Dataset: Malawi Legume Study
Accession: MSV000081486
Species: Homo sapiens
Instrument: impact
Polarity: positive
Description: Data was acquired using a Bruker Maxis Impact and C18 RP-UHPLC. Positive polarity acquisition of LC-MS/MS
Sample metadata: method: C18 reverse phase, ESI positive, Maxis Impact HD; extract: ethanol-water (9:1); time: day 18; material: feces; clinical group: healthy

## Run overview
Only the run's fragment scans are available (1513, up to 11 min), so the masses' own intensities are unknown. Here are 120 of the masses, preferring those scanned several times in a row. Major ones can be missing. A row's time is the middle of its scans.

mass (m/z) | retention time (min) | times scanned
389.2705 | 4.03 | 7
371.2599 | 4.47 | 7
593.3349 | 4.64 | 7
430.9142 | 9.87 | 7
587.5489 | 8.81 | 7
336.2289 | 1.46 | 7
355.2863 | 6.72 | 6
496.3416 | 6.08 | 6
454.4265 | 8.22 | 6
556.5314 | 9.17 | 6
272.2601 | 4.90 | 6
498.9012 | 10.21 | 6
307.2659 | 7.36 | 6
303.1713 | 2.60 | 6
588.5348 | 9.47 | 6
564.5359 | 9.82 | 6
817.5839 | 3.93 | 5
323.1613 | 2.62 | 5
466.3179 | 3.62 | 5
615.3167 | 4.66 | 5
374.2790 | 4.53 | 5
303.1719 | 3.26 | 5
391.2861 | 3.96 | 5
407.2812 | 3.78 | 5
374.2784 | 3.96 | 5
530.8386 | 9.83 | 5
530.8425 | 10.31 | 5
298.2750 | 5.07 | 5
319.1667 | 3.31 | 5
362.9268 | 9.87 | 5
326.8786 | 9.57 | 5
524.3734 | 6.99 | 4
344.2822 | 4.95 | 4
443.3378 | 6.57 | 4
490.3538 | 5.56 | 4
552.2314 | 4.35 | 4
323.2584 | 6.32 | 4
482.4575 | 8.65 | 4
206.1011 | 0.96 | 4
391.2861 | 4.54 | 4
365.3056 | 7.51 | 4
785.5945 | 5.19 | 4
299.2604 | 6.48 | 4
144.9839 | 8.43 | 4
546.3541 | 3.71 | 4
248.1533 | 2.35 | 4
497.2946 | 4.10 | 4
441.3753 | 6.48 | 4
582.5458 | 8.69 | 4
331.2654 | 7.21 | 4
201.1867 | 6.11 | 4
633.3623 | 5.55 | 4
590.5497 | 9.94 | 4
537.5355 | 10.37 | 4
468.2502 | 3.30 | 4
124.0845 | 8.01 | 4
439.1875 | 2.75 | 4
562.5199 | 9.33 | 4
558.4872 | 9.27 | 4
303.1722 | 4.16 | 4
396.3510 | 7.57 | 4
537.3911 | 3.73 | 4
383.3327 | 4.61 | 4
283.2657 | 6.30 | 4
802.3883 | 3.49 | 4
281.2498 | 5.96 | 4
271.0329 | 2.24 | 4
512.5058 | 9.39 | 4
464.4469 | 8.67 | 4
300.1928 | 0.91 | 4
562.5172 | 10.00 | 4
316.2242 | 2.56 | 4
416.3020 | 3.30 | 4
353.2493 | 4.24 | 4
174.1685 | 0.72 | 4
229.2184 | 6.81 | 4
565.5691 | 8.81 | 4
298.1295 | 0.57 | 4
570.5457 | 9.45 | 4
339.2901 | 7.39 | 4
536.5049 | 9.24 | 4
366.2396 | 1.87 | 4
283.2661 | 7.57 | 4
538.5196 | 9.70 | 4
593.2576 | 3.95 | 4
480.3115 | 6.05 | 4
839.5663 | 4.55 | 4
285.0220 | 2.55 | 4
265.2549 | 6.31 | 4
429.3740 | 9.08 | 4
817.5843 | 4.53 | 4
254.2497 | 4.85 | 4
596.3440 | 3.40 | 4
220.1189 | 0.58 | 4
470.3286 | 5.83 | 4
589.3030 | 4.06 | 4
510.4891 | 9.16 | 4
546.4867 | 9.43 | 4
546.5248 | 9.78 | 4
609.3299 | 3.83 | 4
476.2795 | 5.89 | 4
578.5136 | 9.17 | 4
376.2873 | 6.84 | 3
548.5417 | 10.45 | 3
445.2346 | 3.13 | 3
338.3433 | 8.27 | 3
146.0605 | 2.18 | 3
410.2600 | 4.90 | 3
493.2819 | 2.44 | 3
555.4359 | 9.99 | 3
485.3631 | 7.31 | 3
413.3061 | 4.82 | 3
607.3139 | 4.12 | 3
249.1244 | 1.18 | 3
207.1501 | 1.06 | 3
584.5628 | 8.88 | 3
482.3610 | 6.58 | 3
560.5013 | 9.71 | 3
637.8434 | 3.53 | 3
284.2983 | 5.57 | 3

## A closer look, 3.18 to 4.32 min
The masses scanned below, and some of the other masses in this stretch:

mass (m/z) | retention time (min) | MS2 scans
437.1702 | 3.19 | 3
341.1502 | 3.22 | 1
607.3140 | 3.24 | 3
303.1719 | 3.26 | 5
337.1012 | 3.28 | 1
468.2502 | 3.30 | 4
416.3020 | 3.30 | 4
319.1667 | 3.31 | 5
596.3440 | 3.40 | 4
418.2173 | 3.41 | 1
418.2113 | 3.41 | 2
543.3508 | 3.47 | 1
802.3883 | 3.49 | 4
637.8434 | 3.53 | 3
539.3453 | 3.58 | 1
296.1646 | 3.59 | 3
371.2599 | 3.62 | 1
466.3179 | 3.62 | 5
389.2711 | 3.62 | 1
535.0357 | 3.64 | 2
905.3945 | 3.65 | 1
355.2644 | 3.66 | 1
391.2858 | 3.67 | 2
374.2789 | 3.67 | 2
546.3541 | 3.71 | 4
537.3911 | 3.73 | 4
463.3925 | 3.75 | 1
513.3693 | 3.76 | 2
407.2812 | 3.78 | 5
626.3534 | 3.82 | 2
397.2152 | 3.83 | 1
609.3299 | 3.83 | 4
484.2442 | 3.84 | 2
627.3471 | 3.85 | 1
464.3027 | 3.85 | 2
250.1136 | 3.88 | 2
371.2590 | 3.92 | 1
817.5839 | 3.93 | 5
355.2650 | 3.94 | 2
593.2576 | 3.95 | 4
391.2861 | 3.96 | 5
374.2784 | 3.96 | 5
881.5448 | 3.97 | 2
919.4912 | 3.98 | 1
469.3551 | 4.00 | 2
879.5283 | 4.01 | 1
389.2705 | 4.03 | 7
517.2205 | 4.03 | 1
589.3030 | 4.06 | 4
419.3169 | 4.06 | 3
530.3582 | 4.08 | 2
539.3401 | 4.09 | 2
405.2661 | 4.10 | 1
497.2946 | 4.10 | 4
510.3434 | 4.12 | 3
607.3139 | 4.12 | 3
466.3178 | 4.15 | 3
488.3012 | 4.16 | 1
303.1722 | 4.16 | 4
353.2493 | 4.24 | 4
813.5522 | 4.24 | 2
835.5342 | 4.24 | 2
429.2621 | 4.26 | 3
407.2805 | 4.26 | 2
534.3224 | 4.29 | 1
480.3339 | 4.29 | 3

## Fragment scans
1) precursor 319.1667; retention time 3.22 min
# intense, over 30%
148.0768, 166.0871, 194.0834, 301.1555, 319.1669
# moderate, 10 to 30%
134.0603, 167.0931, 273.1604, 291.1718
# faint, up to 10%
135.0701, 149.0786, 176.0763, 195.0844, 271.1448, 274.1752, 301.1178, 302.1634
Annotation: C17H23N2O4+; most likely C17H22N2O4 as [M+H]+. No structure assigned.
Fragment ions:
  134.0603 = C8H8NO+ (C9H15NO3 lost)
  148.0768 = C9H10NO+ (C8H13NO3 lost)
  166.0871 = C9H12NO2+ (C8H11NO2 lost)
  194.0834 = C10H12NO3+ (C7H11NO lost)
  271.1448 = C16H19N2O2+ (CH4O2 lost)
  273.1604 = C16H21N2O2+ (CH2O2 lost)
  291.1718 = C16H23N2O3+ (CO lost)
  301.1555 = C17H21N2O3+ (H2O lost)
  319.1669 = C17H23N2O4+ (precursor)

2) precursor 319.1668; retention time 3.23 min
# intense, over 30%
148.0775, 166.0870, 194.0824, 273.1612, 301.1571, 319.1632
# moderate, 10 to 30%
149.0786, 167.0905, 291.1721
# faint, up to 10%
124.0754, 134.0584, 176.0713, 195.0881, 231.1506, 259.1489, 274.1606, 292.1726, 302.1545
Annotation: C17H23N2O4+; most likely C17H22N2O4 as [M+H]+. No structure assigned.
Fragment ions:
  124.0754 = C7H10NO+ (C10H13NO3 lost)
  148.0775 = C9H10NO+ (C8H13NO3 lost)
  166.0870 = C9H12NO2+ (C8H11NO2 lost)
  176.0713 = C10H10NO2+ (C7H13NO2 lost)
  194.0824 = C10H12NO3+ (C7H11NO lost)
  231.1506 = C14H19N2O+ (C3H4O3 lost)
  273.1612 = C16H21N2O2+ (CH2O2 lost)
  291.1721 = C16H23N2O3+ (CO lost)
  301.1571 = C17H21N2O3+ (H2O lost)
  319.1632 = C17H23N2O4+ (precursor)

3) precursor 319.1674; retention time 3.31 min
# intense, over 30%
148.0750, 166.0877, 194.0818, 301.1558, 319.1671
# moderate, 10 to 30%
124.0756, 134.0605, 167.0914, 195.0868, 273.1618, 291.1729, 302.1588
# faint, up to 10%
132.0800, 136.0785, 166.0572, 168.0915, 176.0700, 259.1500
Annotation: C17H23N2O4+; most likely C17H22N2O4 as [M+H]+. No structure assigned.
Fragment ions:
  124.0756 = C7H10NO+ (C10H13NO3 lost)
  132.0800 = C9H10N+ (C8H13NO4 lost)
  134.0605 = C8H8NO+ (C9H15NO3 lost)
  148.0750 = C9H10NO+ (C8H13NO3 lost)
  166.0877 = C9H12NO2+ (C8H11NO2 lost)
  176.0700 = C10H10NO2+ (C7H13NO2 lost)
  194.0818 = C10H12NO3+ (C7H11NO lost)
  273.1618 = C16H21N2O2+ (CH2O2 lost)
  291.1729 = C16H23N2O3+ (CO lost)
  301.1558 = C17H21N2O3+ (H2O lost)
  319.1671 = C17H23N2O4+ (precursor)

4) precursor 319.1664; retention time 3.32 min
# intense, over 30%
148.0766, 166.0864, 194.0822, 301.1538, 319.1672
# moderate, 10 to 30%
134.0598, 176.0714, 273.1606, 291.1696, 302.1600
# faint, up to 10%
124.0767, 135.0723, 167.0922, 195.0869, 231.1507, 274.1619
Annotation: C17H23N2O4+; most likely C17H22N2O4 as [M+H]+. No structure assigned.
Fragment ions:
  124.0767 = C7H10NO+ (C10H13NO3 lost)
  134.0598 = C8H8NO+ (C9H15NO3 lost)
  148.0766 = C9H10NO+ (C8H13NO3 lost)
  166.0864 = C9H12NO2+ (C8H11NO2 lost)
  176.0714 = C10H10NO2+ (C7H13NO2 lost)
  194.0822 = C10H12NO3+ (C7H11NO lost)
  231.1507 = C14H19N2O+ (C3H4O3 lost)
  273.1606 = C16H21N2O2+ (CH2O2 lost)
  291.1696 = C16H23N2O3+ (CO lost)
  301.1538 = C17H21N2O3+ (H2O lost)
  319.1672 = C17H23N2O4+ (precursor)

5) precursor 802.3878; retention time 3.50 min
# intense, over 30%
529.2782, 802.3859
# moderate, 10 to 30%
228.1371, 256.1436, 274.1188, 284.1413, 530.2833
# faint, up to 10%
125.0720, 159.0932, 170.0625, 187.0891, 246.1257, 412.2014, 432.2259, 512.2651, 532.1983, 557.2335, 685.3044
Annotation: C40H52N9O9+; most likely C40H51N9O9 as [M+H]+. No structure assigned. Class: Carboxylic acids and derivatives.
Fragment ions:
  125.0720 = C6H9N2O+
  159.0932 = C10H11N2+
  170.0625 = C11H8NO+
  187.0891 = C11H11N2O+
  246.1257 = C13H16N3O2+
  685.3044 = C36H41N6O8+ (C4H11N3O lost)
  802.3859 = C40H52N9O9+ (precursor)

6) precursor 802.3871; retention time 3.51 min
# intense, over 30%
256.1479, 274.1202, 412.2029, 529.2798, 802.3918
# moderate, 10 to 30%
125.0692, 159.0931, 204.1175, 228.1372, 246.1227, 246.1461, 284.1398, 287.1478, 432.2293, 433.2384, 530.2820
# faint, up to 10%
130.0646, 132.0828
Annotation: C40H52N9O9+; most likely C40H51N9O9 as [M+H]+. No structure assigned.
Fragment ions:
  130.0646 = C9H8N+
  132.0828 = C9H10N+
  159.0931 = C10H11N2+
  274.1202 = C14H16N3O3+
  802.3918 = C40H52N9O9+ (precursor)

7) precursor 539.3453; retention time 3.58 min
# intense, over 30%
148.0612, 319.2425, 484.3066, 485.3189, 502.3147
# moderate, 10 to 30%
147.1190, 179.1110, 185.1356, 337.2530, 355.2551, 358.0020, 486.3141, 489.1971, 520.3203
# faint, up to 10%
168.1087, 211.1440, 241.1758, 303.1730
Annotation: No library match. No formula scored well.

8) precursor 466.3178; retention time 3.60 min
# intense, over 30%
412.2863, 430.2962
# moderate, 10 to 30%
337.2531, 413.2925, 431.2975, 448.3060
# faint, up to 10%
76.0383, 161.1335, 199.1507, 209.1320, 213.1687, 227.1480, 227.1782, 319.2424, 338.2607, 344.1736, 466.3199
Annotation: Formula C26H43NO6, ion [M+H]+. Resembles glycocholic acid (C(C)(CCC(=O)NCC(=O)O)C1CCC2C3C(O)CC4CC(O)CCC4(C)C3CC(O)C12C) but not peak for peak; possibly an isomer.
Fragment ions:
  199.1507 = C15H19+
  209.1320 = C16H17+
  319.2424 = C24H31+
  337.2531 = C24H33O+
  412.2863 = C26H38NO3+ (3 H2O lost)
  430.2962 = C26H40NO4+ (2 H2O lost)
  448.3060 = C26H42NO5+ (H2O lost)
  466.3199 = C26H44NO6+ (precursor)

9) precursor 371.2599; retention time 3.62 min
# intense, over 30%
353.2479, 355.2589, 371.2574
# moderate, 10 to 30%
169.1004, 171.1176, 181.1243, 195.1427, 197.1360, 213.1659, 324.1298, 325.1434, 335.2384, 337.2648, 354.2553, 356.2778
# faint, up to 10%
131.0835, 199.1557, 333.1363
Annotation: The ion is C24H35O3+. May be an in-source fragment.
Fragment ions:
  169.1004 = C13H13+
  171.1176 = C13H15+
  181.1243 = C11H17O2+ (C13H18O lost)
  213.1659 = C16H21+ (C8H14O3 lost)
  335.2384 = C24H31O+ (2 H2O lost)
  353.2479 = C24H33O2+ (H2O lost)
  371.2574 = C24H35O3+ (precursor)

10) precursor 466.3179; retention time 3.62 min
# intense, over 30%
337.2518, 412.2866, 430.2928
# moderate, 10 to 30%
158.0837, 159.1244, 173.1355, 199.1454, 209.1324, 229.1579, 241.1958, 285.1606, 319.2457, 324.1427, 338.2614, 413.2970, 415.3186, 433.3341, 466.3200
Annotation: [M+H]+ of C26H43NO6: glycocholic acid, CC(CCC(=O)NCC(=O)O)C1CCC2C3C(O)CC4CC(O)CCC4(C)C3CC(O)C12C, or an isomer much like it. Class: Steroids and steroid derivatives.
Possible structures for C26H43NO6 [M+H]+ (probability):
  glycocholic acid, CC(CCC(=O)NCC(=O)O)C1CCC2C3C(O)CC4CC(O)CCC4(C)C3CC(O)C12C, p=0.48
  CC(CCC(=O)NCC(=O)O)C1CCC2C3(O)CCC4CC(O)CCC4(C)C3CC(O)C12C, p=0.07
  glycohyocholic acid, CC(CCC(=O)NCC(=O)O)C1CCC2C3C(O)C(O)C4CC(O)CCC4(C)C3CCC12C, p=0.06
  CC(CCC(=O)NCC(=O)O)C1CCC2C3CC(O)C4CC(O)CCC4(C)C3CC(O)C12C, p=0.03
  not listed, p=0.36
Fragment ions:
  209.1324 = C16H17+
  229.1579 = C16H21O+
  241.1958 = C18H25+
  319.2457 = C24H31+
  324.1427 = C16H22NO6+ (C10H22 lost)
  337.2518 = C24H33O+
  412.2866 = C26H38NO3+ (3 H2O lost)
  466.3200 = C26H44NO6+ (precursor)

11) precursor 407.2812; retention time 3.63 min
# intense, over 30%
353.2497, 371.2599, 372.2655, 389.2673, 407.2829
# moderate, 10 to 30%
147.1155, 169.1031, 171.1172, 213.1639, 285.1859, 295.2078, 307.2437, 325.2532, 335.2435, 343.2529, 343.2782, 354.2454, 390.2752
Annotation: The ion is C24H39O5+.
Fragment ions:
  169.1031 = C13H13+
  171.1172 = C13H15+
  213.1639 = C16H21+ (C8H18O5 lost)
  295.2078 = C21H27O+
  307.2437 = C23H31+
  325.2532 = C23H33O+
  343.2529 = C19H35O5+ (C5H4 lost)
  353.2497 = C24H33O2+ (3 H2O lost)
  371.2599 = C24H35O3+ (2 H2O lost)
  389.2673 = C24H37O4+ (H2O lost)
  407.2829 = C24H39O5+ (precursor)

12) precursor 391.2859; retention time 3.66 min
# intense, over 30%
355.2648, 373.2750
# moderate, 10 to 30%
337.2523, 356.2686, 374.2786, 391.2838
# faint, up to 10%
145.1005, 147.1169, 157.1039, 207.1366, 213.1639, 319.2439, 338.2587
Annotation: The ion is C24H39O4+.
Fragment ions:
  145.1005 = C11H13+
  147.1169 = C11H15+
  213.1639 = C16H21+ (C8H18O4 lost)
  319.2439 = C24H31+
  337.2523 = C24H33O+ (3 H2O lost)
  355.2648 = C24H35O2+ (2 H2O lost)
  373.2750 = C24H37O3+ (H2O lost)
  391.2838 = C24H39O4+ (precursor)

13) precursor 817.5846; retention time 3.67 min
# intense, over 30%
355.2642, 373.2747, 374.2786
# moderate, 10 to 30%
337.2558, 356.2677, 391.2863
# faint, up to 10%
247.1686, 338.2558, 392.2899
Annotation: The ion is C48H81O10+. Class: Steroids and steroid derivatives.
Fragment ions:
  247.1686 = C16H23O2+
  337.2558 = C24H33O+
  355.2642 = C24H35O2+
  373.2747 = C24H37O3+
  391.2863 = C24H39O4+

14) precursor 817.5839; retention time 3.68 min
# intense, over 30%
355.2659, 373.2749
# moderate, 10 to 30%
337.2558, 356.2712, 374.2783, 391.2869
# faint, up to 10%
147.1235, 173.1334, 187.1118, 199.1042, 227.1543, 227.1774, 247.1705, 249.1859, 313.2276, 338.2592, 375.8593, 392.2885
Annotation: The ion is C48H81O10+.
Fragment ions:
  173.1334 = C13H17+
  187.1118 = C13H15O+
  247.1705 = C16H23O2+
  249.1859 = C16H25O2+
  337.2558 = C24H33O+
  355.2659 = C24H35O2+
  373.2749 = C24H37O3+
  391.2869 = C24H39O4+

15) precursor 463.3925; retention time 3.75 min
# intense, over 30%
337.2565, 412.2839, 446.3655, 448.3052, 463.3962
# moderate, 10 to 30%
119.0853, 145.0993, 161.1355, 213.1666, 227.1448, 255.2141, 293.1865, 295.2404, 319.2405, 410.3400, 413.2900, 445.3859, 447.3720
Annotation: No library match. No formula scored well. Precursor loses NH3 to 446.3655, H2O to 445.3859.

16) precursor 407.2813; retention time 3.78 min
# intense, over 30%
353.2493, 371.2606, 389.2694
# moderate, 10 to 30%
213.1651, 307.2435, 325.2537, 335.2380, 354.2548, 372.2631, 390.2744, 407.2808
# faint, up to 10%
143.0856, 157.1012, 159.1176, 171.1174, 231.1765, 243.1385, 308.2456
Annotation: Level 3: C24H38O5 | [M+H]+ | 3-alpha-7-beta-12-keto or isomer | C1C(=O)C2(C)C(C(C)CCC(=O)O)CCC2C2C(O)CC3CC(O)CCC3(C)C12. Class: Steroids and steroid derivatives.
Fragment ions:
  143.0856 = C11H11+
  157.1012 = C12H13+
  159.1176 = C12H15+
  171.1174 = C13H15+
  213.1651 = C16H21+ (C8H18O5 lost)
  231.1765 = C16H23O+ (C8H16O4 lost)
  307.2435 = C23H31+
  325.2537 = C23H33O+
  335.2380 = C24H31O+
  353.2493 = C24H33O2+ (3 H2O lost)
  371.2606 = C24H35O3+ (2 H2O lost)
  389.2694 = C24H37O4+ (H2O lost)
  407.2808 = C24H39O5+ (precursor)

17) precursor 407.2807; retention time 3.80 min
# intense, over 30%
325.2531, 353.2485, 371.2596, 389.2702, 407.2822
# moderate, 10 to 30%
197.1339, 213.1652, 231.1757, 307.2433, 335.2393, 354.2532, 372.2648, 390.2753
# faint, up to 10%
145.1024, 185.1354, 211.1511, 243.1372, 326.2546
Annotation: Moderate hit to 3-alpha-7-beta-12-keto, CC(CCC(=O)O)C1CCC2C3C(O)CC4CC(O)CCC4(C)C3CC(=O)C12C; C24H38O5 as [M+H]+. The formula is firmer than the structure. (Lipids and lipid-like molecules / Steroids and steroid derivatives).
Fragment ions:
  145.1024 = C11H13+
  197.1339 = C15H17+
  211.1511 = C16H19+
  213.1652 = C16H21+ (C8H18O5 lost)
  231.1757 = C16H23O+ (C8H16O4 lost)
  307.2433 = C23H31+
  325.2531 = C23H33O+
  335.2393 = C24H31O+
  353.2485 = C24H33O2+ (3 H2O lost)
  371.2596 = C24H35O3+ (2 H2O lost)
  389.2702 = C24H37O4+ (H2O lost)
  407.2822 = C24H39O5+ (precursor)

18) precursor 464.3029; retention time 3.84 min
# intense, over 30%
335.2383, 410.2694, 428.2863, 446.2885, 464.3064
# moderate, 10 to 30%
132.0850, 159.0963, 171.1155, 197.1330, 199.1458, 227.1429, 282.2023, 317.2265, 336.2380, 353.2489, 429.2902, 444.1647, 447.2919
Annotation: The ion is C26H42NO6+. Class: Steroids and steroid derivatives.
Possible structures for C26H41NO6 [M+H]+ (probability):
  7-oxo-glycodeoxycholate, CC(CCC(=O)NCC(=O)O)C1CCC2C3C(=O)CC4CC(O)CCC4(C)C3CC(O)C12C, p=0.39
  not listed, p=0.61
Fragment ions:
  197.1330 = C15H17+
  227.1429 = C16H19O+
  317.2265 = C24H29+
  335.2383 = C24H31O+
  336.2380 = C16H34NO6+ (C10H8 lost)
  353.2489 = C24H33O2+
  410.2694 = C26H36NO3+ (3 H2O lost)
  446.2885 = C26H40NO5+ (H2O lost)
  464.3064 = C26H42NO6+ (precursor)

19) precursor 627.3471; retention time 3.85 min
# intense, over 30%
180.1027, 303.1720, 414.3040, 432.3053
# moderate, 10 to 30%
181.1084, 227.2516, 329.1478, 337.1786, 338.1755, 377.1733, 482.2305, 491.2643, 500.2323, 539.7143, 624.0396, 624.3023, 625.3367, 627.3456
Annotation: Tentative composition C33H47N4O8+. Another ion of the same compound would help confirm this.
Fragment ions:
  180.1027 = C10H14NO2+
  303.1720 = C17H23N2O3+
  329.1478 = C13H21N4O6+
  414.3040 = C26H40NO3+
  500.2323 = C27H34NO8+ (C6H13N3 lost)
  627.3456 = C33H47N4O8+ (precursor)

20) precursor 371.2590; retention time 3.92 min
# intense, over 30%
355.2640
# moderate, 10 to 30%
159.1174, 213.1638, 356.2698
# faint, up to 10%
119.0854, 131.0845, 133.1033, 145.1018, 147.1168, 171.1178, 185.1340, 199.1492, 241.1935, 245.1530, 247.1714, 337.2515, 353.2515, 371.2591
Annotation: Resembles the [M+H-2H2O]+ spectrum of 6a,12a-Dihydroxylithocholic acid (CC(CCC(=O)O)C1CCC2C3CC(O)C4CC(O)CCC4(C)C3CC(O)C12C, m/z 373.2737); the precursor differs by -H2. (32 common, 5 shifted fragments) That gives C24H35O3+. The link is tentative.
Fragment ions:
  119.0854 = C9H11+
  133.1033 = C10H13+
  145.1018 = C11H13+
  147.1168 = C11H15+
  159.1174 = C12H15+
  171.1178 = C13H15+
  185.1340 = C14H17+ (C10H18O3 lost)
  199.1492 = C15H19+ (C9H16O3 lost)
  213.1638 = C16H21+ (C8H14O3 lost)
  245.1530 = C16H21O2+ (C8H14O lost)
  247.1714 = C16H23O2+ (C8H12O lost)
  353.2515 = C24H33O2+ (H2O lost)
  371.2591 = C24H35O3+ (precursor)

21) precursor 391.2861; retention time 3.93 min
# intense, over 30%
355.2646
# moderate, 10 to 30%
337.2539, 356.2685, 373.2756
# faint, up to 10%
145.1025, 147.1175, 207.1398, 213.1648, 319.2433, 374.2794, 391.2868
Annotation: The ion is C24H39O4+. Class: Steroids and steroid derivatives.
Fragment ions:
  145.1025 = C11H13+
  147.1175 = C11H15+
  207.1398 = C13H19O2+ (C11H20O2 lost)
  213.1648 = C16H21+ (C8H18O4 lost)
  319.2433 = C24H31+
  337.2539 = C24H33O+ (3 H2O lost)
  355.2646 = C24H35O2+ (2 H2O lost)
  373.2756 = C24H37O3+ (H2O lost)
  391.2868 = C24H39O4+ (precursor)

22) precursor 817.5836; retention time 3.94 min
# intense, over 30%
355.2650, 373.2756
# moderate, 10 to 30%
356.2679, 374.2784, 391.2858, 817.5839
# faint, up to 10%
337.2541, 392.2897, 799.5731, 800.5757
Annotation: The ion is C48H81O10+. Class: Steroids and steroid derivatives.
Fragment ions:
  337.2541 = C24H33O+
  355.2650 = C24H35O2+
  373.2756 = C24H37O3+
  391.2858 = C24H39O4+
  799.5731 = C48H79O9+ (H2O lost)
  817.5839 = C48H81O10+ (precursor)

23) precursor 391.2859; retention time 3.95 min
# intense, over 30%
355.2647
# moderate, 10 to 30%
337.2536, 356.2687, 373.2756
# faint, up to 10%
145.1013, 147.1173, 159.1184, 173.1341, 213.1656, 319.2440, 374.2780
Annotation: The ion is C24H39O4+. Class: Steroids and steroid derivatives.
Fragment ions:
  145.1013 = C11H13+
  147.1173 = C11H15+
  159.1184 = C12H15+
  173.1341 = C13H17+
  213.1656 = C16H21+ (C8H18O4 lost)
  319.2440 = C24H31+
  337.2536 = C24H33O+ (3 H2O lost)
  355.2647 = C24H35O2+ (2 H2O lost)
  373.2756 = C24H37O3+ (H2O lost)

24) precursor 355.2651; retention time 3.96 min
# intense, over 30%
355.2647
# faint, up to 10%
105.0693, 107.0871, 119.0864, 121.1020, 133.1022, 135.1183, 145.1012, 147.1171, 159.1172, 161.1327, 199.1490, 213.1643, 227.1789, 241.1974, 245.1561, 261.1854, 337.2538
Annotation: The ion is C24H35O2+. Class: Steroids and steroid derivatives. May be an in-source fragment.
Fragment ions:
  105.0693 = C8H9+
  107.0871 = C8H11+
  119.0864 = C9H11+
  121.1020 = C9H13+
  133.1022 = C10H13+
  135.1183 = C10H15+
  145.1012 = C11H13+
  147.1171 = C11H15+
  159.1172 = C12H15+ (C12H20O2 lost)
  161.1327 = C12H17+ (C12H18O2 lost)
  199.1490 = C15H19+ (C9H16O2 lost)
  213.1643 = C16H21+ (C8H14O2 lost)
  227.1789 = C17H23+ (C7H12O2 lost)
  241.1974 = C18H25+ (C6H10O2 lost)
  245.1561 = C16H21O2+ (C8H14 lost)
  261.1854 = C17H25O2+ (C7H10 lost)
  337.2538 = C24H33O+ (H2O lost)
  355.2647 = C24H35O2+ (precursor)

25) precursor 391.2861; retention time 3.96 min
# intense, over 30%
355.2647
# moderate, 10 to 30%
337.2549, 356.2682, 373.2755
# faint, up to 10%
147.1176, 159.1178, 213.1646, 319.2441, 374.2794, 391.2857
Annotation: The ion is C24H39O4+. Class: Steroids and steroid derivatives.
Fragment ions:
  147.1176 = C11H15+
  159.1178 = C12H15+
  213.1646 = C16H21+ (C8H18O4 lost)
  319.2441 = C24H31+
  337.2549 = C24H33O+ (3 H2O lost)
  355.2647 = C24H35O2+ (2 H2O lost)
  373.2755 = C24H37O3+ (H2O lost)
  391.2857 = C24H39O4+ (precursor)

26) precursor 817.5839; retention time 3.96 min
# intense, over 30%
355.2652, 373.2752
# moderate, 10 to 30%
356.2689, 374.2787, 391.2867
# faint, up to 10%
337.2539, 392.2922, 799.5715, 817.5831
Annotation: The ion is C48H81O10+. Class: Steroids and steroid derivatives.
Fragment ions:
  337.2539 = C24H33O+
  355.2652 = C24H35O2+
  373.2752 = C24H37O3+
  391.2867 = C24H39O4+
  799.5715 = C48H79O9+ (H2O lost)
  817.5831 = C48H81O10+ (precursor)

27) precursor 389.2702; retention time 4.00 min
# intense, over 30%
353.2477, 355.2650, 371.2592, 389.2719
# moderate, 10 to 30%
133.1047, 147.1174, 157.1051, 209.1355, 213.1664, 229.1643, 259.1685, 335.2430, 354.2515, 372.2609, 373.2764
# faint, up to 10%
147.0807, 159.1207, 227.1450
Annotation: The ion is C24H37O4+. Class: Steroids and steroid derivatives.
Fragment ions:
  147.0807 = C10H11O+
  147.1174 = C11H15+
  209.1355 = C16H17+
  213.1664 = C16H21+ (C8H16O4 lost)
  227.1450 = C16H19O+ (C8H18O3 lost)
  259.1685 = C17H23O2+ (C7H14O2 lost)
  353.2477 = C24H33O2+ (2 H2O lost)
  371.2592 = C24H35O3+ (H2O lost)
  389.2719 = C24H37O4+ (precursor)

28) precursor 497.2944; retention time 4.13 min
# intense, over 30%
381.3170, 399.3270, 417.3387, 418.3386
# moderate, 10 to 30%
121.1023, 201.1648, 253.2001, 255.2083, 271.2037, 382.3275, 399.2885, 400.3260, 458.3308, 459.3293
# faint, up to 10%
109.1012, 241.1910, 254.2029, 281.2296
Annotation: The ion is C27H45O6S+.
Fragment ions:
  109.1012 = C8H13+
  121.1023 = C9H13+
  201.1648 = C15H21+
  253.2001 = C16H29S+
  381.3170 = C24H45OS+ (C3O5 lost)
  399.2885 = C26H39O3+
  399.3270 = C27H43O2+ (H2O4S lost)
  417.3387 = C27H45O3+ (SO3 lost)

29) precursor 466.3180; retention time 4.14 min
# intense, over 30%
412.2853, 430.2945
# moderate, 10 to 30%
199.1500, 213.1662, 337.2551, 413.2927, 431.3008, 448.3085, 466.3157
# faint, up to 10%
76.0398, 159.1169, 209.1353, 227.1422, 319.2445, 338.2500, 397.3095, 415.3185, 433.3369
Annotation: [M+H]+ of C26H43NO6. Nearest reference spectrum glycocholic acid, CC(CCC(=O)NCC(=O)O)C1CCC2C3C(O)CC4CC(O)CCC4(C)C3CC(O)C12C; the fit is partial, so an isomer is as likely. Belongs to Lipids and lipid-like molecules / Steroids and steroid derivatives.
Fragment ions:
  159.1169 = C12H15+
  199.1500 = C15H19+
  209.1353 = C16H17+
  213.1662 = C16H21+
  227.1422 = C16H19O+
  319.2445 = C24H31+
  337.2551 = C24H33O+
  412.2853 = C26H38NO3+ (3 H2O lost)
  413.2927 = C23H41O6+ (C3H3N lost)
  430.2945 = C26H40NO4+ (2 H2O lost)
  448.3085 = C26H42NO5+ (H2O lost)
  466.3157 = C26H44NO6+ (precursor)

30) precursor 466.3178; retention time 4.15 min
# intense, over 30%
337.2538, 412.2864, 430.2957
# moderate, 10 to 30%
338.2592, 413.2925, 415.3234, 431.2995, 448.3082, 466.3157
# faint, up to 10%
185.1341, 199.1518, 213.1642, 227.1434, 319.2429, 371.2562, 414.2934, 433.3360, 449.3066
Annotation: Level 2: glycocholic acid | C26H43NO6 | [M+H]+ | CC(CCC(=O)NCC(=O)O)C1CCC2C3C(O)CC4CC(O)CCC4(C)C3CC(O)C12C.
Fragment ions:
  185.1341 = C14H17+
  213.1642 = C16H21+
  227.1434 = C16H19O+
  319.2429 = C24H31+
  337.2538 = C24H33O+
  412.2864 = C26H38NO3+ (3 H2O lost)
  430.2957 = C26H40NO4+ (2 H2O lost)
  448.3082 = C26H42NO5+ (H2O lost)
  466.3157 = C26H44NO6+ (precursor)

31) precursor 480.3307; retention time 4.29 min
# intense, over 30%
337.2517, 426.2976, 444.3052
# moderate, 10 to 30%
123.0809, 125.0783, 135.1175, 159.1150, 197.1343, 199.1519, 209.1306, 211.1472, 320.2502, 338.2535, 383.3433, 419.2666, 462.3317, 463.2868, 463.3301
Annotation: [M+H]+ of C27H45NO6; a weak lead is Ala-CA, CC(NC(=O)CCC(C)C1CCC2C3C(O)CC4CC(O)CCC4(C)C3CC(O)C12C)C(=O)O or something close to it. Class: Steroids and steroid derivatives.
Fragment ions:
  123.0809 = C8H11O+
  135.1175 = C10H15+
  197.1343 = C15H17+
  211.1472 = C16H19+
  337.2517 = C24H33O+

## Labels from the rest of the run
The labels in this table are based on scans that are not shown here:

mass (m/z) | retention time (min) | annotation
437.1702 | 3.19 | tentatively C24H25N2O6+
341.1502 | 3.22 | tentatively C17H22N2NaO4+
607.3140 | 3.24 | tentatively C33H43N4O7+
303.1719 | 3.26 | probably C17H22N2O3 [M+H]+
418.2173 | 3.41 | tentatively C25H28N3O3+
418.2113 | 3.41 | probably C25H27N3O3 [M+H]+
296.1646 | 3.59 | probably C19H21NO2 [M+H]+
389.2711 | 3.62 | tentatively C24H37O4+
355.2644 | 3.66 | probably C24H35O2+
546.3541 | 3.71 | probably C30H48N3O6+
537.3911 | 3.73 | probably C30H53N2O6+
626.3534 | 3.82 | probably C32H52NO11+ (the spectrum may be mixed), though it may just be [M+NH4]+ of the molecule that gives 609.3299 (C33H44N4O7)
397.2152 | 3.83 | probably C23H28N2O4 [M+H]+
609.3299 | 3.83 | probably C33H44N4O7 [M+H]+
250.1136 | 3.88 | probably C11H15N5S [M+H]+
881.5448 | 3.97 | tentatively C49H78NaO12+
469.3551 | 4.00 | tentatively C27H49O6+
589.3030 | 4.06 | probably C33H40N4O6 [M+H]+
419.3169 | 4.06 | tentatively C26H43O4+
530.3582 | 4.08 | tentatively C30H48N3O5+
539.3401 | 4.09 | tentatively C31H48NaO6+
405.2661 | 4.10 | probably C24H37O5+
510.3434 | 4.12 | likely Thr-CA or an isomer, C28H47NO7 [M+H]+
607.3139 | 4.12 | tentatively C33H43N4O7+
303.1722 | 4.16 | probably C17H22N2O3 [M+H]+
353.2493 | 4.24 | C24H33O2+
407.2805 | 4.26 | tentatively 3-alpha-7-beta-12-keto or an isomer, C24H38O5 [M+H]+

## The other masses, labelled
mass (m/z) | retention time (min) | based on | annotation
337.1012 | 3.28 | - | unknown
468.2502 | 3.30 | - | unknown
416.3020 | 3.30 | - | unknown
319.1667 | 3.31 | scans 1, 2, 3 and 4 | probably C17H22N2O4 [M+H]+
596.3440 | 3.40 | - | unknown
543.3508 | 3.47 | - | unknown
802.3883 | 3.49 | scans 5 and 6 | probably C40H51N9O9 [M+H]+
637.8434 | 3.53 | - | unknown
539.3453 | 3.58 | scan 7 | unknown
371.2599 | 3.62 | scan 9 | C24H35O3+
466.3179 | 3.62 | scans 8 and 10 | glycocholic acid or an isomer, C26H43NO6 [M+H]+
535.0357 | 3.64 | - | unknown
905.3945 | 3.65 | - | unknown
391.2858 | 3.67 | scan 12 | C24H39O4+
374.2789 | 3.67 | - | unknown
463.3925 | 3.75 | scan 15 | unknown
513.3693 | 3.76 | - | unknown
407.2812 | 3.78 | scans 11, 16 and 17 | tentatively 3-alpha-7-beta-12-keto or an isomer, C24H38O5 [M+H]+
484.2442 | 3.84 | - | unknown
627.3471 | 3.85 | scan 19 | tentatively C33H47N4O8+
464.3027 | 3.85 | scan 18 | C26H42NO6+
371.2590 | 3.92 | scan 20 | C24H35O3+
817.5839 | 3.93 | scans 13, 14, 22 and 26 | C48H81O10+
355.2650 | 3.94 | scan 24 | C24H35O2+
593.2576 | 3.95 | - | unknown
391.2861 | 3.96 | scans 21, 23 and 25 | C24H39O4+
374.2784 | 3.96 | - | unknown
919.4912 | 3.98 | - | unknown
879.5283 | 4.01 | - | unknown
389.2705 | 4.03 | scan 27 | C24H37O4+
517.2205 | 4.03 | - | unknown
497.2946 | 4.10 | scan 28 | C27H45O6S+
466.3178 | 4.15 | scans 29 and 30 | putatively glycocholic acid, C26H43NO6 [M+H]+
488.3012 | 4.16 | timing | probably [M+Na]+ of the molecule that gives 466.3178 (putatively glycocholic acid)
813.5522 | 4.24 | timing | probably [2M+H]+ of the molecule that gives 407.2805 (tentatively 3-alpha-7-beta-12-keto or an isomer)
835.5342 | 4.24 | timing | probably [2M+Na]+ of the molecule that gives 407.2805 (tentatively 3-alpha-7-beta-12-keto or an isomer)
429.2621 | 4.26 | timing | probably [M+Na]+ of the molecule that gives 407.2805 (tentatively 3-alpha-7-beta-12-keto or an isomer)
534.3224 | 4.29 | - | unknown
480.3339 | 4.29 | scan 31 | tentatively Ala-CA or an isomer, C27H45NO6 [M+H]+

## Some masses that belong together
- At 4.15 min, 2 masses probably come from one molecule, putatively glycocholic acid (C26H43NO6): 466.3178 [M+H]+ and 488.3012 [M+Na]+.
- At 4.26 min, 4 masses probably come from one molecule, tentatively 3-alpha-7-beta-12-keto or an isomer (C24H38O5): 407.2805 [M+H]+, 429.2621 [M+Na]+, 813.5522 [2M+H]+ and 835.5342 [2M+Na]+.